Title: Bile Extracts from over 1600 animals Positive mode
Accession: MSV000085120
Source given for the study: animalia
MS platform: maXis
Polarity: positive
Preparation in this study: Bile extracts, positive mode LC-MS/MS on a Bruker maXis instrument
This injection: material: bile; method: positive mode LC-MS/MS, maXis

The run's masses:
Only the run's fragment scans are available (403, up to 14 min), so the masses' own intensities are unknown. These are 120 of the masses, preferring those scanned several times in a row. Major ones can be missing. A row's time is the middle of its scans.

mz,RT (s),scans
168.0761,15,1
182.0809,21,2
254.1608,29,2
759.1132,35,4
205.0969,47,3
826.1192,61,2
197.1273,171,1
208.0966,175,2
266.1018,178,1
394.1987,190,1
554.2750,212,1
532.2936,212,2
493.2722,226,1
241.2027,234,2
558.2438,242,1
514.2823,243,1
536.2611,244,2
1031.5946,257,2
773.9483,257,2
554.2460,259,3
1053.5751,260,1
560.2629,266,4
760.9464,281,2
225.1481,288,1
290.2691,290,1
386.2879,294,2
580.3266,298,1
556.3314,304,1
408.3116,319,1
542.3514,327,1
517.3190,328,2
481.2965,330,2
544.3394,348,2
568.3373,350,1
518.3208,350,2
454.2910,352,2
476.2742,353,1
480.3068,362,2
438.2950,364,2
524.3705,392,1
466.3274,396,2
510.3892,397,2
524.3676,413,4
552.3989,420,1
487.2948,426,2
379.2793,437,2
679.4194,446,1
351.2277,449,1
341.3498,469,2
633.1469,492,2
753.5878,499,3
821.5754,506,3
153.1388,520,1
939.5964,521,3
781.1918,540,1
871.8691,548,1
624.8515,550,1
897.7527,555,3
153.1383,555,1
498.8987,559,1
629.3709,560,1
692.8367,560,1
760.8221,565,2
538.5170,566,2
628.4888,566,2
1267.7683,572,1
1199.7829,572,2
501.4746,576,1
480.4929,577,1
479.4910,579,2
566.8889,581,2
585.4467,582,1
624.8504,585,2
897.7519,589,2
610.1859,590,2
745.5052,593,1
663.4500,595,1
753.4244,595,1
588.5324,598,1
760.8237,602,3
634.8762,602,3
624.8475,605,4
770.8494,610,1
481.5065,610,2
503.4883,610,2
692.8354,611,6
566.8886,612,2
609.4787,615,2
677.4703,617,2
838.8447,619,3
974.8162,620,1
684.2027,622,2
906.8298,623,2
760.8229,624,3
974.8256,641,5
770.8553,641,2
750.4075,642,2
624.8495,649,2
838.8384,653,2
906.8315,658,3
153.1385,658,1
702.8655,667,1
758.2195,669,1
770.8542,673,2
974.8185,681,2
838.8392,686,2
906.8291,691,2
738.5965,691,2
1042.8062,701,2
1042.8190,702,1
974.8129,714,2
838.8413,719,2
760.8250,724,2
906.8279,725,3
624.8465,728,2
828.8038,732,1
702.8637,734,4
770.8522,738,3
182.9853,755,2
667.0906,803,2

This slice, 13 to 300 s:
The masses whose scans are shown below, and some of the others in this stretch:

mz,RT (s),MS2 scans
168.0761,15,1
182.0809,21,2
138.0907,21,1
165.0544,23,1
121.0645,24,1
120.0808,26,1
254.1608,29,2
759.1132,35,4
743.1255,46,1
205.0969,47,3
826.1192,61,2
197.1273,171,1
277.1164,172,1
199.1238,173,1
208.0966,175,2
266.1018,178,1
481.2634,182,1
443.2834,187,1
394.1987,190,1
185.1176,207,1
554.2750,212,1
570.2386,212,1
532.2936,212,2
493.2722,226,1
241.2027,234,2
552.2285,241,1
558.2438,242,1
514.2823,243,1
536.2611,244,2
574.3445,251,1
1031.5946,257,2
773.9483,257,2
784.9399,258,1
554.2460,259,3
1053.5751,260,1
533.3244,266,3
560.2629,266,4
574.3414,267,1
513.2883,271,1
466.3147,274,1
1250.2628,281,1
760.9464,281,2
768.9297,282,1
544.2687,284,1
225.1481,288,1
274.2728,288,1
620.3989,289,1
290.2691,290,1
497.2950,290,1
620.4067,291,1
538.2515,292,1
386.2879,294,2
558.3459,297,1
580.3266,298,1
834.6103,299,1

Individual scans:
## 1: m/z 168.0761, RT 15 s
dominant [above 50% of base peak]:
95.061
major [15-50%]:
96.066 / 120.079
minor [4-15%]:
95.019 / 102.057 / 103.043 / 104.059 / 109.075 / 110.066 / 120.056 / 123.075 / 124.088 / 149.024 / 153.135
[M+H]+ of C7H9N3O2, probably Spinacine, O=C(O)C1Cc2[nH]cnc2CN1. Estimated probability 0.80. Likely class: Carboxylic acids and derivatives. A better scan would help confirm this.
Structure candidates for C7H9N3O2 [M+H]+, most likely first: Spinacine, O=C(O)C1Cc2[nH]cnc2CN1 (0.80); none of these (0.20)
Peak formulas, by exact mass: m/z 120.056 C6H6N3+; m/z 109.075 C6H9N2+; m/z 95.061 C5H7N2+

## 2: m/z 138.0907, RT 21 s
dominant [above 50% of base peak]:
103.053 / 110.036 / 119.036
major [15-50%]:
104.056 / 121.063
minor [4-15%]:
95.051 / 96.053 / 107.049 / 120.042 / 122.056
Composition C8H12NO+; not identified further.

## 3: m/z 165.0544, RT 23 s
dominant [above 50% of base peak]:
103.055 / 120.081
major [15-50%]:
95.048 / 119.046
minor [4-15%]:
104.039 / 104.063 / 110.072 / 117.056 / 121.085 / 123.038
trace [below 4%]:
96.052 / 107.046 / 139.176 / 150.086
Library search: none. No formula scored well. By mass alone: 103.055 C8H7+.

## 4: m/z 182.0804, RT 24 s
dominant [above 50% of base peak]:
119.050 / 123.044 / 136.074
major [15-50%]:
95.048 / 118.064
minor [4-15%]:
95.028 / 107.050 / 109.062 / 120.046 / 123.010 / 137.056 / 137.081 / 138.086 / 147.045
Composition C9H12NO3+; not identified further. A better scan would help confirm this.

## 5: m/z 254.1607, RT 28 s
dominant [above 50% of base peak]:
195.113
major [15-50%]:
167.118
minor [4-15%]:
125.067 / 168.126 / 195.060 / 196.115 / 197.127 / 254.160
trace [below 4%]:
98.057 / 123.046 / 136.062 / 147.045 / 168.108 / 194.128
Tentatively Verpacamide A, NC(N)=NCCCC1NC(=O)C2CCCN2C1=O or a related isomer (C11H19N5O2, [M+H]+). Estimated probability 0.65. Likely class: Carboxylic acids and derivatives.
Peak formulas, by exact mass: m/z 254.160 C11H20N5O2+ (precursor); m/z 195.113 C10H15N2O2+; m/z 167.118 C9H15N2O+

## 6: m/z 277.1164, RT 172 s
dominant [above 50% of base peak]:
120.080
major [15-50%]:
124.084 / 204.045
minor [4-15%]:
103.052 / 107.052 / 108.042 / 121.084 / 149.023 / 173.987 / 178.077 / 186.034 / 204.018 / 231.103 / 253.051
Best ion formula, uncertain: C14H17N2O4+. Estimated probability 0.66. Likely class: Carboxylic acids and derivatives.
Structure candidates for C14H18N2O5 [M+H-H2O]+, most likely first: Glutamylphenylalanine, NC(CCC(=O)NC(Cc1ccccc1)C(=O)O)C(=O)O (0.10); none of these (0.90)
Peak formulas, by exact mass: m/z 149.023 C8H5O3+; m/z 120.080 C8H10N+

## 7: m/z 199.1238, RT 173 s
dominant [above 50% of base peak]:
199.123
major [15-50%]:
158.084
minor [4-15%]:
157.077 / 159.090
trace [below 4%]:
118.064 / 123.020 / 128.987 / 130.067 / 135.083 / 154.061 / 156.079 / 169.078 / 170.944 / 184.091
Best ion formula, uncertain: C13H15N2+. A better scan would help confirm this.

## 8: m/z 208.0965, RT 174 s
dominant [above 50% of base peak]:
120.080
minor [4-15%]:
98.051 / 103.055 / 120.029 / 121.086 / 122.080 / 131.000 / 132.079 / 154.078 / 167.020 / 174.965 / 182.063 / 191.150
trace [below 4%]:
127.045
[M+H]+ of C11H13NO3, probably N-acetylphenylalanine, CC(=O)NC(Cc1ccccc1)C(=O)O. Estimated probability 0.77. Likely class: Carboxylic acids and derivatives. A better scan would help confirm this.
Structure candidates for C11H13NO3 [M+H]+, most likely first: N-acetylphenylalanine, CC(=O)NC(Cc1ccccc1)C(=O)O (0.77); none of these (0.23)
Peak formulas, by exact mass: m/z 120.080 C8H10N+ phenylalanine immonium; m/z 103.055 C8H7+

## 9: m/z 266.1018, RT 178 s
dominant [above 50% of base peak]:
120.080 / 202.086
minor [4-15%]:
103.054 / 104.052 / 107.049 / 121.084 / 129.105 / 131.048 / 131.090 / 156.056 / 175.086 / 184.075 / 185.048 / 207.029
Tentatively N-succinyl-phenylalanine, O=C(O)CCC(=O)NC(Cc1ccccc1)C(=O)O (C13H15NO5, [M+H]+). Estimated probability 0.65. Likely class: Carboxylic acids and derivatives.
Structure candidates for C13H15NO5 [M+H]+, most likely first: N-succinyl-phenylalanine, O=C(O)CCC(=O)NC(Cc1ccccc1)C(=O)O (0.65); none of these (0.35)
Peak formulas, by exact mass: m/z 207.029 C10H7O5+; m/z 202.086 C12H12NO2+; m/z 184.075 C12H10NO+; m/z 131.048 C9H7O+; m/z 120.080 C8H10N+; m/z 107.049 C7H7O+; m/z 103.054 C8H7+

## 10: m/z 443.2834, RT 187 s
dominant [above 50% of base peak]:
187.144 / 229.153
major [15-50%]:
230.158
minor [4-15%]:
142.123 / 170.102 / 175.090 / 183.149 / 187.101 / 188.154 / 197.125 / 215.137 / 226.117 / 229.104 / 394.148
Likely formula C21H38N4O6 ([M+H]+, ion C21H39N4O6+). A better scan would help confirm this. Estimated probability 0.71.
Peak formulas, by exact mass: m/z 229.153 C11H21N2O3+; m/z 226.117 C10H16N3O3+; m/z 197.125 C5H17N4O4+; m/z 187.144 C9H19N2O2+; m/z 183.149 C10H19N2O+; m/z 142.123 C8H16NO+

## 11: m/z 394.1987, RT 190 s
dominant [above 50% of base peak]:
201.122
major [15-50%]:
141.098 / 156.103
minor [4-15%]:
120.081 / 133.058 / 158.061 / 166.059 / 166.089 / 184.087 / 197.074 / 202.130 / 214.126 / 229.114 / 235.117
Likely formula C19H27N3O6 ([M+H]+, ion C19H28N3O6+). Estimated probability 0.84. Likely class: Polypeptides. A better scan would help confirm this.
Structure candidates for C19H27N3O6 [M+H]+, most likely first: Asp-Phe-Ile, CCC(C)C(NC(=O)C(Cc1ccccc1)NC(=O)C(N)CC(=O)O)C(=O)O (0.06); Asp-Phe-Leu, CC(C)CC(NC(=O)C(Cc1ccccc1)NC(=O)C(N)CC(=O)O)C(=O)O (0.04); none of these (0.90)
Peak formulas, by exact mass: m/z 235.117 C10H19O6+; m/z 201.122 C9H17N2O3+; m/z 184.087 C11H10N3+; m/z 156.103 C8H14NO2+; m/z 120.081 C8H10N+

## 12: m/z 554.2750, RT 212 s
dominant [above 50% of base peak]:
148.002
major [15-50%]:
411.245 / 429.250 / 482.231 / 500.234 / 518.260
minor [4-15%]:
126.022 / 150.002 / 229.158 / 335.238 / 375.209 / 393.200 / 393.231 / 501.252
Likely formula C26H45NO8S ([M+Na]+, ion C26H45NNaO8S+). Estimated probability 0.88. Likely class: Steroids and steroid derivatives.
Structure candidates for C26H45NO8S [M+Na]+, most likely first: CC(CCC(=O)NCCS(=O)(=O)O)C1CCC2C3C(O)CC4C(O)C(O)CCC4(C)C3CC(O)C12C (0.10); CC(CCC(=O)NCCS(=O)(=O)O)C1CCC2(O)C3C(O)CC4CC(O)CC(O)C4(C)C3CCC12C (0.05); CC(CCC(=O)NCCS(=O)(=O)O)C1CCC2C3C(O)C(O)C4CC(O)CCC4(C)C3CC(O)C12C (in silico) (0.05); none of these (0.80)
Peak formulas, by exact mass: m/z 411.245 C22H37NO4S+•; m/z 393.231 C19H37O6S+; m/z 150.002 C3H4NO6+; m/z 148.002 C5H3NNaO3+; m/z 126.022 C2H8NO3S+

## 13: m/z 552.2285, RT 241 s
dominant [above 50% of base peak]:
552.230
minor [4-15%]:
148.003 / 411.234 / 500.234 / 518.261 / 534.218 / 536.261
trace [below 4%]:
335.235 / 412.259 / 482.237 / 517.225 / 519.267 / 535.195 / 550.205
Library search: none. Tentative formulas, best first: C27H35N3NaO8+ 0.17. Precursor loses H2O to 534.218.

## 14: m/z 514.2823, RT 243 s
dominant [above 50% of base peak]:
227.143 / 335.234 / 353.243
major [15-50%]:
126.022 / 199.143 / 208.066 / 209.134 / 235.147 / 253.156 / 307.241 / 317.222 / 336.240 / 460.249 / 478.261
Tentatively 7-oxo-taurodeoxycholate, CC(CCC(=O)NCCS(=O)(=O)O)C1CCC2C3C(=O)CC4CC(O)CCC4(C)C3CC(O)C12C (C26H43NO7S, [M+H]+). Estimated probability 0.69. Likely class: Steroids and steroid derivatives.
Structure candidates for C26H43NO7S [M+H]+, most likely first: 7-oxo-taurodeoxycholate, CC(CCC(=O)NCCS(=O)(=O)O)C1CCC2C3C(=O)CC4CC(O)CCC4(C)C3CC(O)C12C (0.69); none of these (0.31)
Peak formulas, by exact mass: m/z 478.261 C26H40NO5S+; m/z 460.249 C26H38NO4S+; m/z 335.234 C24H31O+; m/z 307.241 C23H31+; m/z 235.147 C18H19+; m/z 227.143 C16H19O+; m/z 209.134 C13H21S+; m/z 126.022 C2H8NO3S+

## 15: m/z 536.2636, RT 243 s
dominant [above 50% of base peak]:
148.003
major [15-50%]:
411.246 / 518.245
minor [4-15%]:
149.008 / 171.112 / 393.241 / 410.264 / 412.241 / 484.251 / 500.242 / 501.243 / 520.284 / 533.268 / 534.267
Elutes with scan 14, and the two masses fit one molecule, C26H43NO7S, as [M+H]+ there and [M+Na]+ here. That would make the ion C26H43NNaO7S+.
Peak formulas, by exact mass: m/z 411.246 C22H37NO4S+•; m/z 410.264 C24H37NNaO3+

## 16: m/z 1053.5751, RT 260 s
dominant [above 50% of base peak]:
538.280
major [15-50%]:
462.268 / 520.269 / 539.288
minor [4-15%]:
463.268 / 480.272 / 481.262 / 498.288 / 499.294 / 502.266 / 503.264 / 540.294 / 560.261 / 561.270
Composition C52H90N2NaO14S2+; not identified further. Much of the strong signal is not assigned to this ion.

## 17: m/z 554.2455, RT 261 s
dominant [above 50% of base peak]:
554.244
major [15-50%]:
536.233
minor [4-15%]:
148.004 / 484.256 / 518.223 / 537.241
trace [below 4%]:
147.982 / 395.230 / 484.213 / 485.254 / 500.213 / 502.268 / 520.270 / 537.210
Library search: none. Tentative formulas, best first: C27H35F3N3O6+ 0.11. Precursor loses 2 H2O to 518.223, 3 H2O to 500.213.

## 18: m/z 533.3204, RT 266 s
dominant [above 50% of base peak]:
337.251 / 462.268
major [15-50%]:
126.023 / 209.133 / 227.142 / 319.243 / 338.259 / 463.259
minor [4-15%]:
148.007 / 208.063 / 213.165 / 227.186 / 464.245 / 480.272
Tentatively Taurocholic acid, CC(CCC(=O)NCCS(=O)(=O)O)C1CCC2C3C(O)CC4CC(O)CCC4(C)C3CC(O)C12C or a related isomer (C26H45NO7S, [M+NH4]+). Estimated probability 0.65. Likely class: Steroids and steroid derivatives.
Peak formulas, by exact mass: m/z 462.268 C26H40NO4S+; m/z 227.142 C16H19O+; m/z 213.165 C16H21+; m/z 208.063 C7H14NO4S+; m/z 148.007 C4H6NO3S+

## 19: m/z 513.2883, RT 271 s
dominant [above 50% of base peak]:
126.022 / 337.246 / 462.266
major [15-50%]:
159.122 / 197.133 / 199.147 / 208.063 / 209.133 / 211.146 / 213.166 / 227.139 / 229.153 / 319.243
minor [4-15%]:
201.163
Best ion formula, uncertain: C27H45O7S+. A better scan would help confirm this. Much of the strong signal is not assigned to this ion.

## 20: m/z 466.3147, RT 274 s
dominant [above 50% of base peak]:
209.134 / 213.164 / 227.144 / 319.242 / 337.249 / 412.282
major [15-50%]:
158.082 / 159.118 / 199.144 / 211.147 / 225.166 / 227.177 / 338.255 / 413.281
[M+H]+ of C26H43NO6, probably glycocholic acid, CC(CCC(=O)NCC(=O)O)C1CCC2C3C(O)CC4CC(O)CCC4(C)C3CC(O)C12C. Estimated probability 0.72. Likely class: Steroids and steroid derivatives.
Structure candidates for C26H43NO6 [M+H]+, most likely first: glycocholic acid, CC(CCC(=O)NCC(=O)O)C1CCC2C3C(O)CC4CC(O)CCC4(C)C3CC(O)C12C (0.72); none of these (0.28)
Peak formulas, by exact mass: m/z 412.282 C26H38NO3+; m/z 319.242 C24H31+; m/z 227.144 C16H19O+; m/z 213.164 C16H21+; m/z 211.147 C16H19+; m/z 159.118 C12H15+; m/z 158.082 C7H12NO3+ (*C(C)CCC(=O)NCC(=O)O)

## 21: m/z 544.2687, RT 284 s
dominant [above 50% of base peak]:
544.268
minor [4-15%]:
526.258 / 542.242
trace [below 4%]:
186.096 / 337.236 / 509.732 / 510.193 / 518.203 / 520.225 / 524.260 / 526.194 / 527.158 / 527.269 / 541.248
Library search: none. No formula scored well. Precursor loses H2O to 526.258.

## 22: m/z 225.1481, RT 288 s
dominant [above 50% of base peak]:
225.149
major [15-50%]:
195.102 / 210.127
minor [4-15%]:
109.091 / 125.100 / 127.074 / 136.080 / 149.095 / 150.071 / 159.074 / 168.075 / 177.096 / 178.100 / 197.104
Composition C13H21O3+; not identified further. A better scan would help confirm this.

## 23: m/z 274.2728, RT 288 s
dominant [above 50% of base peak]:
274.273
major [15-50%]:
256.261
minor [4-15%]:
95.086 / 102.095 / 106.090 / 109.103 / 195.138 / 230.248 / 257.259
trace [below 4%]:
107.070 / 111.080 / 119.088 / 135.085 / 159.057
Likely formula C16H35NO2 ([M+H]+, ion C16H36NO2+).

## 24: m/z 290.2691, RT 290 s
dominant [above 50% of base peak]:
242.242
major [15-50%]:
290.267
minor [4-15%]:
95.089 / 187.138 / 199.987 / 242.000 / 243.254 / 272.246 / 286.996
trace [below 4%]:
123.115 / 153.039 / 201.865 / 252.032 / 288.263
Composition C16H36NO3+; not identified further. A better scan would help confirm this. Much of the strong signal is not assigned to this ion.

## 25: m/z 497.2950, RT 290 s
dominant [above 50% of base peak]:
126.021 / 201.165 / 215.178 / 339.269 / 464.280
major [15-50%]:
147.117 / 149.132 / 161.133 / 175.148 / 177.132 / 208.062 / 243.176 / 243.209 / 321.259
Likely formula C27H48O8S ([M+H-2H2O]+, ion C27H45O6S+). Estimated probability 0.78. Likely class: Steroids and steroid derivatives. A better scan would help confirm this.
Peak formulas, by exact mass: m/z 339.269 C24H35O+; m/z 321.259 C21H37S+; m/z 243.209 C18H27+; m/z 215.178 C16H23+; m/z 201.165 C15H21+; m/z 177.132 C9H21OS+; m/z 175.148 C13H19+; m/z 161.133 C12H17+; m/z 149.132 C11H17+; m/z 147.117 C11H15+

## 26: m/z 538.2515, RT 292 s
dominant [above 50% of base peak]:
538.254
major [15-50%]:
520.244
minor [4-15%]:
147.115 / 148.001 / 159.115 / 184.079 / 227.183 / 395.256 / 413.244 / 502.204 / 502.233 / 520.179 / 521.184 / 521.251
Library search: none. No formula scored well. Precursor loses H2O to 520.244, 2 H2O to 502.233.

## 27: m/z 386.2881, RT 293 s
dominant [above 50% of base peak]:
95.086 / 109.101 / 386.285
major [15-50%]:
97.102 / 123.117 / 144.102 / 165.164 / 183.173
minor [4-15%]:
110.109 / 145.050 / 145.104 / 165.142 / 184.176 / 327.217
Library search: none. Tentative formulas, best first: C21H40NO5+ 0.74. Assuming C21H40NO5+: fragments: 327.217 C18H31O5+, 183.173 C12H23O+, 165.164 C12H21+, 145.050 C6H9O4+, 144.102 C7H14NO2+, 123.117 C9H15+, 109.101 C8H13+, 97.102 C7H13+, 95.086 C7H11+.

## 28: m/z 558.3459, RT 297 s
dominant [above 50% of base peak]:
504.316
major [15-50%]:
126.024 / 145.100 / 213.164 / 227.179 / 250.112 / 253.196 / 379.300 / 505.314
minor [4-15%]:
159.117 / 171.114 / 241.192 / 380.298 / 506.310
Tentatively CC(CCCC(C)C1CCC2C3C(O)CC4CC(O)CCC4(C)C3CC(O)C12C)C(=O)NCCS(=O)(=O)O or a related isomer (C29H51NO7S, [M+H]+). Estimated probability 0.51. Likely class: Steroids and steroid derivatives.
Structure candidates for C29H51NO7S [M+H]+, most likely first: CC(CCCC(C)C1CCC2C3C(O)CC4CC(O)CCC4(C)C3CC(O)C12C)C(=O)NCCS(=O)(=O)O (0.27); CC(CCCC(C)C1C(O)CC2C3C(O)CC4CC(O)CCC4(C)C3CCC21C)C(=O)NCCS(=O)(=O)O (in silico) (0.06); CC(CCCC(C)C1CCC2C3C(O)CC4CC(O)CC(O)C4(C)C3CCC12C)C(=O)NCCS(=O)(=O)O (0.05); none of these (0.62)
Peak formulas, by exact mass: m/z 504.316 C29H46NO4S+; m/z 250.112 C10H20NO4S+; m/z 227.179 C17H23+; m/z 213.164 C16H21+; m/z 159.117 C12H15+; m/z 145.100 C11H13+

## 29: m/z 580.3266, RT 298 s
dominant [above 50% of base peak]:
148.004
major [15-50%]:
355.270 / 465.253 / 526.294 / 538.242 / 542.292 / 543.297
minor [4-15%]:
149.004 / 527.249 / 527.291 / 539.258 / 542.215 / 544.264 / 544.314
Comes out with scan 28, and together they fit one molecule, C29H51NO7S, as [M+H]+ there and [M+Na]+ here. So this ion is probably C29H51NNaO7S+.
Peak formulas, by exact mass: m/z 465.253 C23H40NNaO5S+•; m/z 149.004 C6H6NaOS+

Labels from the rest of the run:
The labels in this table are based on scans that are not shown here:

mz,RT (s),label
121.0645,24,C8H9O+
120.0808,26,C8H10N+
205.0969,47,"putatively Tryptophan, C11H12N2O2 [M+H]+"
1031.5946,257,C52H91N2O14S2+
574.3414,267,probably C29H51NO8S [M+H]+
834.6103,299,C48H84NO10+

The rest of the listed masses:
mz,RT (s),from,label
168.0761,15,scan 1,"likely Spinacine, C7H9N3O2 [M+H]+"
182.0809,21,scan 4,probably C9H12NO3+
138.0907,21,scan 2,probably C8H12NO+
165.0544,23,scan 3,unlabelled
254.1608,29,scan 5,"tentatively Verpacamide A or an isomer, C11H19N5O2 [M+H]+"
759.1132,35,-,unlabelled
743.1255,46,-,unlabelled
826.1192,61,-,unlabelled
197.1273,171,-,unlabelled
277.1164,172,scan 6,tentatively C14H17N2O4+
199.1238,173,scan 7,tentatively C13H15N2+
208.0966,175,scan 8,"likely N-acetylphenylalanine, C11H13NO3 [M+H]+"
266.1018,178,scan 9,"tentatively N-succinyl-phenylalanine, C13H15NO5 [M+H]+"
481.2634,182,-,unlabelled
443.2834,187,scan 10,probably C21H38N4O6 [M+H]+
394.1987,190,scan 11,probably C19H27N3O6 [M+H]+
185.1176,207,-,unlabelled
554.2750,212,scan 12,probably C26H45NO8S [M+Na]+
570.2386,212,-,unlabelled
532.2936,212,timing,probably [M+H]+ of the molecule that gives 554.2750 (C26H45NO8S)
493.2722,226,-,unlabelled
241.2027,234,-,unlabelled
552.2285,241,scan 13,unlabelled
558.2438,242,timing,probably [M+2Na-H]+ of the molecule that gives 514.2823 (tentatively 7-oxo-taurodeoxycholate)
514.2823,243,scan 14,"tentatively 7-oxo-taurodeoxycholate, C26H43NO7S [M+H]+"
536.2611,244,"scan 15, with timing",probably [M+Na]+ of the molecule that gives 514.2823 (tentatively 7-oxo-taurodeoxycholate)
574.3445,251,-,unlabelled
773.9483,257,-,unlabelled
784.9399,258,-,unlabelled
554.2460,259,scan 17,unlabelled
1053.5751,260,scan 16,probably C52H90N2NaO14S2+ (the spectrum may be mixed)
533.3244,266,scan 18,"tentatively Taurocholic acid or an isomer, C26H45NO7S [M+NH4]+"
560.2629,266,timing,probably [M+2Na-H]+ of the molecule that gives 533.3244 (tentatively Taurocholic acid or an isomer)
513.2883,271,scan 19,tentatively C27H45O7S+ (the spectrum may be mixed)
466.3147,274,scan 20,"likely glycocholic acid, C26H43NO6 [M+H]+"
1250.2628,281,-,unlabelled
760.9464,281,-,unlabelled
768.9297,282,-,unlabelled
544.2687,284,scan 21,unlabelled
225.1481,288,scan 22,probably C13H21O3+
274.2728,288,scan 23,probably C16H35NO2 [M+H]+
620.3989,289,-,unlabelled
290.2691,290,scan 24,probably C16H36NO3+ (the spectrum may be mixed)
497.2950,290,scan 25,probably C27H48O8S [M+H-2H2O]+
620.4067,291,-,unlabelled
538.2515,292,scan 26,unlabelled
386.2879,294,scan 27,unlabelled
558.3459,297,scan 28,"tentatively CC(CCCC(C)C1CCC2C3C(O)CC4CC(O)CCC4(C)C3CC(O)C12C)C(=O)NCCS(=O)(=O)O or an isomer, C29H51NO7S [M+H]+"
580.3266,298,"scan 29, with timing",probably [M+Na]+ of the molecule that gives 558.3459 (C29H51NO7S)

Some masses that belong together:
- At 212 s, 2 masses probably come from one molecule, C26H45NO8S: 554.2750 [M+Na]+ and 532.2936 [M+H]+.
- At 243 s, 3 masses probably come from one molecule, tentatively 7-oxo-taurodeoxycholate (C26H43NO7S): 514.2823 [M+H]+, 536.2611 [M+Na]+ and 558.2438 [M+2Na-H]+.
- At 266 s, 2 masses probably come from one molecule, tentatively Taurocholic acid or an isomer (C26H45NO7S): 533.3244 [M+NH4]+ and 560.2629 [M+2Na-H]+.
- At 297 s, 2 masses probably come from one molecule, tentatively CC(CCCC(C)C1CCC2C3C(O)CC4CC(O)CCC4(C)C3CC(O)C12C)C(=O)NCCS(=O)(=O)O or an isomer (C29H51NO7S): 558.3459 [M+H]+ and 580.3266 [M+Na]+.